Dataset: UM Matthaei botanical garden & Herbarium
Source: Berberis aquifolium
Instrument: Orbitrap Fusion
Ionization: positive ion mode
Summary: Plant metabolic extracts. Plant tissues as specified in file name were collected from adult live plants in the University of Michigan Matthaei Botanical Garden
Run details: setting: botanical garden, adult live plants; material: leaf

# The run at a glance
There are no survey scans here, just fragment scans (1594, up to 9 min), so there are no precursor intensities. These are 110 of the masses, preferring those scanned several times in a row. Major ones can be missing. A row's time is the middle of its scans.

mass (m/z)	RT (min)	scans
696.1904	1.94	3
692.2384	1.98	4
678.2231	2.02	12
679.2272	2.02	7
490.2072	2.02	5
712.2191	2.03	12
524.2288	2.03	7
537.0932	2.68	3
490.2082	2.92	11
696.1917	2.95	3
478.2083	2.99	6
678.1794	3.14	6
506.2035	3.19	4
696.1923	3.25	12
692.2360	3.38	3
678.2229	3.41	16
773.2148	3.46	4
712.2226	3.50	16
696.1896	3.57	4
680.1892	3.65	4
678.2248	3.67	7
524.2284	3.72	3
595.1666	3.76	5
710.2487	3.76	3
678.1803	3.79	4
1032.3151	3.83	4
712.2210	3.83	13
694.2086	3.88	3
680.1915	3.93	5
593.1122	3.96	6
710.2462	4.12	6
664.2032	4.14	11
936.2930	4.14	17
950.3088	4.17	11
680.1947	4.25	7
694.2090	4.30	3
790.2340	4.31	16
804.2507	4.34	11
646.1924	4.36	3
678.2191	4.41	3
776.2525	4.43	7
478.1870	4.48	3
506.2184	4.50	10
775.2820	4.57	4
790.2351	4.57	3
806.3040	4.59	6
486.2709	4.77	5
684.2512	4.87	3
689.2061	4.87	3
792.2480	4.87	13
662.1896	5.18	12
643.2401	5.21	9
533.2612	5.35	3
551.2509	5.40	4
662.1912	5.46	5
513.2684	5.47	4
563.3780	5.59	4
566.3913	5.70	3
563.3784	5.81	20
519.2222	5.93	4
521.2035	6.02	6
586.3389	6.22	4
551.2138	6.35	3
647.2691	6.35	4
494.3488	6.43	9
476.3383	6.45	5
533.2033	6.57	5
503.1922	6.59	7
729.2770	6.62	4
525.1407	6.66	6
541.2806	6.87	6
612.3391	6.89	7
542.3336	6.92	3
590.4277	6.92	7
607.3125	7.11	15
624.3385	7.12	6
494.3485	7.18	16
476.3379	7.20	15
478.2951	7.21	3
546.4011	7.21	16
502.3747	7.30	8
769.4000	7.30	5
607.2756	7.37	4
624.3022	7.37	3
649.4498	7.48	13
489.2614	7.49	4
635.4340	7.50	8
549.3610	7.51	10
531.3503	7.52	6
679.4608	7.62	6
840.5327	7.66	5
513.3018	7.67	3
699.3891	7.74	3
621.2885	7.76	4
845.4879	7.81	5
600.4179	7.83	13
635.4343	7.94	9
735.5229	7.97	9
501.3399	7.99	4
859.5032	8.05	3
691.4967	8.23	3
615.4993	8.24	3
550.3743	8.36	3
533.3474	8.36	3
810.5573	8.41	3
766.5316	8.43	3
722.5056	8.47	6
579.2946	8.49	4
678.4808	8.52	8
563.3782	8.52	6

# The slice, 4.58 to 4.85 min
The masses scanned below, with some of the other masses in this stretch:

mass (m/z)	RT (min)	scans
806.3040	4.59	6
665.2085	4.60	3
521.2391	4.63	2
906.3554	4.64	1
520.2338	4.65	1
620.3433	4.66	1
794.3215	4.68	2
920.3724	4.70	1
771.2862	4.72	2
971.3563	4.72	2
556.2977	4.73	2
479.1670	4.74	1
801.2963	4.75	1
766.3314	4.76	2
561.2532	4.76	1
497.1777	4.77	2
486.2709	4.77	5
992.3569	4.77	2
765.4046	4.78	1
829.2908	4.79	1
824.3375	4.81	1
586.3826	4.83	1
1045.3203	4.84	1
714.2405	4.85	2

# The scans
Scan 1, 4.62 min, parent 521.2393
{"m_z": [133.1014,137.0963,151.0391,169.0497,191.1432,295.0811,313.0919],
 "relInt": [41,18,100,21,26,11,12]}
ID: Likely formula C27H36O10 ([M+H]+, ion C27H37O10+). Likely class: Tannins.
Structure candidates for C27H36O10 [M+H]+, most likely first:
- COc1cc(C(=O)OCC2OC(OC(C)C=CC3C(C)=CC(=O)CC3(C)C)C(O)C(O)C2O)ccc1O (in silico) (16%)
- none of these (84%)
Peak assignments:
- 133.1014 C10H13+
- 137.0963 C9H13O+
- 151.0391 C8H7O3+
- 169.0497 C8H9O4+
- 191.1432 C13H19O+
- 295.0811 C14H15O7+
- 313.0919 C14H17O8+

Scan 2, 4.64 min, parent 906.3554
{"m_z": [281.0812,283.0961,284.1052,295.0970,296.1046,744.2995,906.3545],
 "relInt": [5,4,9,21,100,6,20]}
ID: Ion formula probably C40H60NO22+. This ion alone may not settle the call.
Peak assignments:
- 281.0812 C17H13O4+
- 283.0961 C17H15O4+
- 295.0970 C18H15O4+
- 296.1046 C18H16O4+•
- 906.3545 C40H60NO22+ (precursor)

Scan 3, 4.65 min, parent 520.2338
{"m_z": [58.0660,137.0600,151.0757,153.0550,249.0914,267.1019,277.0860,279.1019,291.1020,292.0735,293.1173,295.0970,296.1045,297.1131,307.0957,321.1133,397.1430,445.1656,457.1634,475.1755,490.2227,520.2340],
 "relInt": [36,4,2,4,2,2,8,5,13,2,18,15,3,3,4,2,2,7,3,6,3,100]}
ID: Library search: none. Ranked ion formulas (unconfirmed): C30H34NO7+ 0.63. The first would be C30H33NO7 as [M+H]+. Assuming C30H34NO7+: peaks explained: 490.2227 C29H32NO6+, 475.1755 C28H27O7+, 457.1634 C28H25O6+, 445.1656 C27H25O6+, 321.1133 C20H17O4+, 307.0957 C19H15O4+, 297.1131 C18H17O4+, 295.0970 C18H15O4+, 293.1173 C19H17O3+, 291.1020 C19H15O3+, 279.1019 C18H15O3+, 277.0860 C18H13O3+, 267.1019 C17H15O3+, 249.0914 C17H13O2+, 153.0550 C8H9O3+, 151.0757 C9H11O2+, 137.0600 C8H9O2+, 58.0660 C3H8N+. Mass differences fit C2H7N to 475.1755.

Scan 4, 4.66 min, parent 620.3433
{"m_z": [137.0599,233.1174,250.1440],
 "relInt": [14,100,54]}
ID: Ion formula probably C33H50NO10+.
Peak assignments:
- 137.0599 C8H9O2+
- 233.1174 C14H17O3+
- 250.1440 C14H20NO3+

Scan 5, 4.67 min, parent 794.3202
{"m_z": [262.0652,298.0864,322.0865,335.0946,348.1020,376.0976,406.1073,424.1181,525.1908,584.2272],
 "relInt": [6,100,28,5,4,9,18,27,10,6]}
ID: Ion formula probably C38H52NO17+. This scan alone may not settle the call.
Peak assignments:
- 298.0864 C20H12NO2+
- 322.0865 C22H12NO2+
- 348.1020 C24H14NO2+
- 376.0976 C25H14NO3+
- 406.1073 C26H16NO4+
- 424.1181 C26H18NO5+

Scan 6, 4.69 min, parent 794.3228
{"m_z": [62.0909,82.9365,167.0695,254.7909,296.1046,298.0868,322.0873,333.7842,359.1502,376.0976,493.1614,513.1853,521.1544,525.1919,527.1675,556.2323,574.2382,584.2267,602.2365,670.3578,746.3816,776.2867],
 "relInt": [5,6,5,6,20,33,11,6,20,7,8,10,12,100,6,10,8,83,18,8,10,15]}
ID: Ion formula probably C38H52NO17+. Likely class: Lignan glycosides. This scan alone may not settle the call.
Peak assignments:
- 296.1046 C18H16O4+•
- 298.0868 C20H12NO2+
- 322.0873 C22H12NO2+
- 359.1502 C20H23O6+
- 376.0976 C25H14NO3+
- 513.1853 C23H31NO12+•
- 521.1544 C24H27NO12+•
- 556.2323 C30H36O10+•
- 584.2267 C31H36O11+•
- 602.2365 C31H38O12+•
- 776.2867 C38H48O17+•

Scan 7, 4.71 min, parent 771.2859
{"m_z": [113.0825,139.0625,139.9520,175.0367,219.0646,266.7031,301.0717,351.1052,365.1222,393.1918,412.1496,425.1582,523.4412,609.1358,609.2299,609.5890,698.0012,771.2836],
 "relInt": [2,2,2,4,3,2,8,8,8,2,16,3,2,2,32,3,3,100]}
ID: Likely formula C37H48O16 ([M+Na]+, ion C37H48NaO16+).
Structure candidates for C37H48O16 [M+Na]+, most likely first:
- COc1cc(C(O)C(CO)Oc2c(OC)cc(C3Oc4c(OC)cc(CCCO)cc4C3CO)cc2OC)ccc1OC1OC(CO)C(O)C(O)C1O (in silico) (13%)
- COc1cc(CC2COC(c3cc(OC)c(OC(CO)C(O)c4ccc(OC5OC(CO)C(O)C(O)C5O)c(OC)c4)c(OC)c3)C2CO)ccc1O (in silico) (7%)
- none of these (80%)
Peak assignments:
- 175.0367 C8H8NaO3+
- 219.0646 C12H11O4+
- 301.0717 C16H13O6+
- 351.1052 C15H20NaO8+
- 393.1918 C21H29O7+
- 412.1496 C21H25NaO7+•
- 609.2299 C31H38NaO11+
- 771.2836 C37H48NaO16+ (precursor)

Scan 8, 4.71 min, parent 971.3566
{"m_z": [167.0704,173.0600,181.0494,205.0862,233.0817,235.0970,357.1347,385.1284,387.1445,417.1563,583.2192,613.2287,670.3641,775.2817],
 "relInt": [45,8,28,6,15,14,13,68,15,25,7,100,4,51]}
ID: Likely formula C48H58O21 ([M+H]+, ion C48H59O21+).
Peak assignments:
- 167.0704 C9H11O3+
- 173.0600 C11H9O2+
- 181.0494 C9H9O4+
- 205.0862 C12H13O3+
- 233.0817 C13H13O4+
- 235.0970 C13H15O4+
- 357.1347 C20H21O6+
- 385.1284 C21H21O7+
- 387.1445 C21H23O7+
- 417.1563 C22H25O8+
- 583.2192 C31H35O11+
- 613.2287 C32H37O12+
- 775.2817 C38H47O17+

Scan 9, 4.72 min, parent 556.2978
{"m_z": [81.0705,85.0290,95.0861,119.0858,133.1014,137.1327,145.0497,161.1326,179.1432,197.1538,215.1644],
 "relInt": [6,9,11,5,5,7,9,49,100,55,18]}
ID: Likely formula C24H42O13 ([M+NH4]+, ion C24H46NO13+). Likely class: Fatty Acyls.
Peak assignments:
- 81.0705 C6H9+
- 85.0290 C4H5O2+
- 95.0861 C7H11+
- 119.0858 C9H11+
- 133.1014 C10H13+
- 137.1327 C10H17+
- 145.0497 C6H9O4+
- 161.1326 C12H17+
- 179.1432 C12H19O+
- 197.1538 C12H21O2+
- 215.1644 C12H23O3+

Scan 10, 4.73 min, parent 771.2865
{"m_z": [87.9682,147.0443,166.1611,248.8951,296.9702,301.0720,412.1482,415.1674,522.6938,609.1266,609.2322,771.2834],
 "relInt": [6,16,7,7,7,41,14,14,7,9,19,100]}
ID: Likely formula C37H48O16 ([M+Na]+, ion C37H48NaO16+). This scan alone may not settle the call.
Peak assignments:
- 147.0443 C9H7O2+
- 301.0720 C16H13O6+
- 609.2322 C31H38NaO11+
- 771.2834 C37H48NaO16+ (precursor)

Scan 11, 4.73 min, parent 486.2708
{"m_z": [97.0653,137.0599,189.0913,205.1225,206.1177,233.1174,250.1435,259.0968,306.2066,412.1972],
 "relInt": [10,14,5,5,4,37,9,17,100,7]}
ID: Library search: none. Ranked ion formulas (unconfirmed): C24H40NO9+ 0.72. The first would be C24H36O9 as [M+NH4]+. Assuming C24H40NO9+: peaks explained: 412.1972 C20H30NO8+, 306.2066 C18H28NO3+, 259.0968 C15H15O4+, 250.1435 C14H20NO3+, 233.1174 C14H17O3+, 206.1177 C12H16NO2+, 205.1225 C13H17O2+, 189.0913 C12H13O2+, 137.0599 C8H9O2+, 97.0653 C6H9O+. Mass differences fit C6H12O6 to 306.2066.

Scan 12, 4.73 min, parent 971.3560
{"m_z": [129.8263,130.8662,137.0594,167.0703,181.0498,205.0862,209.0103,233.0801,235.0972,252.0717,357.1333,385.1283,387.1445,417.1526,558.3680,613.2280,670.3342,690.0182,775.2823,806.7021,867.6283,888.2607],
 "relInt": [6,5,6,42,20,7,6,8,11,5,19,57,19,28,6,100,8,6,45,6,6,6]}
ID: Likely formula C48H58O21 ([M+H]+, ion C48H59O21+).
Peak assignments:
- 137.0594 C8H9O2+
- 167.0703 C9H11O3+
- 181.0498 C9H9O4+
- 205.0862 C12H13O3+
- 233.0801 C13H13O4+
- 235.0972 C13H15O4+
- 357.1333 C20H21O6+
- 385.1283 C21H21O7+
- 387.1445 C21H23O7+
- 613.2280 C32H37O12+
- 775.2823 C38H47O17+

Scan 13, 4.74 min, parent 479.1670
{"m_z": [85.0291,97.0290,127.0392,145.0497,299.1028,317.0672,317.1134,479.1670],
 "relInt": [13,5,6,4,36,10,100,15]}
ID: Likely formula C22H26N2O10 ([M+H]+, ion C22H27N2O10+).
Peak assignments:
- 85.0291 C4H5O2+
- 97.0290 C5H5O2+
- 127.0392 C6H7O3+
- 145.0497 C6H9O4+
- 299.1028 C16H15N2O4+
- 317.0672 C16H13O7+
- 317.1134 C16H17N2O5+
- 479.1670 C22H27N2O10+ (precursor)

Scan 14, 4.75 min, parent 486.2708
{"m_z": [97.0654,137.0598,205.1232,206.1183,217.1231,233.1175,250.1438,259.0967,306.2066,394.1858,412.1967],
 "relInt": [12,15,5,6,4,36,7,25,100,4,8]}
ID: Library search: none. Ranked ion formulas (unconfirmed): C24H40NO9+ 0.75. The first would be C24H36O9 as [M+NH4]+. Assuming C24H40NO9+: assigned ions: 412.1967 C20H30NO8+, 306.2066 C18H28NO3+, 259.0967 C15H15O4+, 250.1438 C14H20NO3+, 233.1175 C14H17O3+, 217.1231 C14H17O2+, 206.1183 C12H16NO2+, 205.1232 C13H17O2+, 137.0598 C8H9O2+, 97.0654 C6H9O+. Mass differences fit C6H12O6 to 306.2066.

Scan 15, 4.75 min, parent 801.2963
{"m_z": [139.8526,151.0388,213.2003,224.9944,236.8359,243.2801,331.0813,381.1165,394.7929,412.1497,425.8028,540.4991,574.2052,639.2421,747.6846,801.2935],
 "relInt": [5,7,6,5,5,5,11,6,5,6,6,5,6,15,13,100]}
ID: Ion formula C38H50NaO17+; adduct and structure open. This scan alone may not settle the call.

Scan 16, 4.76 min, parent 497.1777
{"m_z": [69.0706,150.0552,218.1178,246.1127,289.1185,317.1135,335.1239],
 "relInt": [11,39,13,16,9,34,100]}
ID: Likely formula C22H28N2O11 ([M+H]+, ion C22H29N2O11+).
Peak assignments:
- 69.0706 C5H9+
- 150.0552 C8H8NO2+
- 218.1178 C13H16NO2+
- 246.1127 C14H16NO3+
- 289.1185 C15H17N2O4+
- 317.1135 C16H17N2O5+
- 335.1239 C16H19N2O6+

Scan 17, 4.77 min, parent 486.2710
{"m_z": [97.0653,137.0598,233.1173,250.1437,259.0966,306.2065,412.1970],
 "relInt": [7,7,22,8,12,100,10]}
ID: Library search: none. Ranked ion formulas (unconfirmed): C24H40NO9+ 0.53. The first would be C24H36O9 as [M+NH4]+. Assuming C24H40NO9+: peaks explained: 412.1970 C20H30NO8+, 306.2065 C18H28NO3+, 259.0966 C15H15O4+, 250.1437 C14H20NO3+, 233.1173 C14H17O3+, 137.0598 C8H9O2+, 97.0653 C6H9O+. Mass differences fit C6H12O6 to 306.2065.

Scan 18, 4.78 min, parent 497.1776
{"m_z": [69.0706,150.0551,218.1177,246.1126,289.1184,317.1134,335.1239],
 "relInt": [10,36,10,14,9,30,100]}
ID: Likely formula C22H28N2O11 ([M+H]+, ion C22H29N2O11+).
Peak assignments:
- 69.0706 C5H9+
- 150.0551 C8H8NO2+
- 218.1177 C13H16NO2+
- 246.1126 C14H16NO3+
- 289.1184 C15H17N2O4+
- 317.1134 C16H17N2O5+
- 335.1239 C16H19N2O6+

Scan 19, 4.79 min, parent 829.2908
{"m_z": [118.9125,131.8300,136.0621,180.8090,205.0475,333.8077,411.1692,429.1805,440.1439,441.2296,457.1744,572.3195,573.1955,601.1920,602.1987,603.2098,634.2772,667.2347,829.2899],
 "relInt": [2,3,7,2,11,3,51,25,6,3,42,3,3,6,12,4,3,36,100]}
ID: Ion formula C39H50NaO18+; adduct and structure open. This scan alone may not settle the call.

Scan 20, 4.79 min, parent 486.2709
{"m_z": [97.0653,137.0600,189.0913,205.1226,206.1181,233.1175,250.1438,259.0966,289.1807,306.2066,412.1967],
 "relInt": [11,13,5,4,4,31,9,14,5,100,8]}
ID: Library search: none. Ranked ion formulas (unconfirmed): C24H40NO9+ 0.61. The first would be C24H36O9 as [M+NH4]+. Assuming C24H40NO9+: assigned ions: 412.1967 C20H30NO8+, 306.2066 C18H28NO3+, 289.1807 C18H25O3+, 259.0966 C15H15O4+, 250.1438 C14H20NO3+, 233.1175 C14H17O3+, 206.1181 C12H16NO2+, 205.1226 C13H17O2+, 189.0913 C12H13O2+, 137.0600 C8H9O2+, 97.0653 C6H9O+. Mass differences fit C6H12O6 to 306.2066.

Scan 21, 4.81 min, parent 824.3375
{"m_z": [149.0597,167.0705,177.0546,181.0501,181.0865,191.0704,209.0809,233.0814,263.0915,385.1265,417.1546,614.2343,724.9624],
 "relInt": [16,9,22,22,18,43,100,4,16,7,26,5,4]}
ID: Likely formula C39H50O18 ([M+NH4]+, ion C39H54NO18+). Likely class: Lignan glycosides.
Structure candidates for C39H50O18 [M+NH4]+, most likely first:
- COc1cc(C2OCC3C(c4cc(OC)c(OC(CO)C(O)c5cc(OC)c(OC6OC(CO)C(O)C(O)C6O)c(OC)c5)c(OC)c4)OCC23)cc(OC)c1O (9%)
- COc1cc(C(O)C(CO)Oc2c(OC)cc(C3OCC4C(c5cc(OC)c(OC6OC(CO)C(O)C(O)C6O)c(OC)c5)OCC34)cc2OC)cc(OC)c1O (7%)
- none of these (84%)
Peak assignments:
- 149.0597 C9H9O2+
- 167.0705 C9H11O3+
- 177.0546 C10H9O3+
- 181.0501 C9H9O4+
- 181.0865 C10H13O3+
- 191.0704 C11H11O3+
- 209.0809 C11H13O4+
- 233.0814 C13H13O4+
- 263.0915 C14H15O5+
- 417.1546 C22H25O8+

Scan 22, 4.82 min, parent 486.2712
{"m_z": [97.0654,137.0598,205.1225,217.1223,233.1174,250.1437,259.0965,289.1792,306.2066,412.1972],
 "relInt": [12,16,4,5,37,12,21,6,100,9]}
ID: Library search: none. Ranked ion formulas (unconfirmed): C24H40NO9+ 0.41. Mass differences fit C6H12O6 to 306.2066. Small ions: 97.0654 C6H9O+.

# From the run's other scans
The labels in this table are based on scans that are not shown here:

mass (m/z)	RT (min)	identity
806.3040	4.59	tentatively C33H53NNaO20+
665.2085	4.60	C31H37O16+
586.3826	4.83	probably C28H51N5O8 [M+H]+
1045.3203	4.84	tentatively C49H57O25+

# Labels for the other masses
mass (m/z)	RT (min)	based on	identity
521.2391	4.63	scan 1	probably C27H36O10 [M+H]+
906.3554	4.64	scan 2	tentatively C40H60NO22+
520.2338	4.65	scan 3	unknown
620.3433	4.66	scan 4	tentatively C33H50NO10+
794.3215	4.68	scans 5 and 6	tentatively C38H52NO17+
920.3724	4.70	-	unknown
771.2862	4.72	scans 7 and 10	probably C37H48O16 [M+Na]+
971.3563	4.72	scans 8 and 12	probably C48H58O21 [M+H]+
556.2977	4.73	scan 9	probably C24H42O13 [M+NH4]+
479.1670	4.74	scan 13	probably C22H26N2O10 [M+H]+
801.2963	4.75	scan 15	probably C38H50NaO17+
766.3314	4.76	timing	probably [M+NH4]+ of the molecule that gives 771.2862 (C37H48O16)
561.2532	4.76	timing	probably [M+Na]+ of the molecule that gives 556.2977 (C24H42O13)
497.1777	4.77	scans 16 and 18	probably C22H28N2O11 [M+H]+
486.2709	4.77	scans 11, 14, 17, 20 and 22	unknown
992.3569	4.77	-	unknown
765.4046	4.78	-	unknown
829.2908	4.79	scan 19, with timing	probably [M+Na]+ of the molecule that gives 824.3375 (C39H50O18)
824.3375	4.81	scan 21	probably C39H50O18 [M+NH4]+
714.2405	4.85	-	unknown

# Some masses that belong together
- At 4.72 min, 2 masses probably come from one molecule, C37H48O16: 771.2862 [M+Na]+ and 766.3314 [M+NH4]+.
- At 4.73 min, 2 masses probably come from one molecule, C24H42O13: 556.2977 [M+NH4]+ and 561.2532 [M+Na]+.
- At 4.81 min, 2 masses probably come from one molecule, C39H50O18: 824.3375 [M+NH4]+ and 829.2908 [M+Na]+.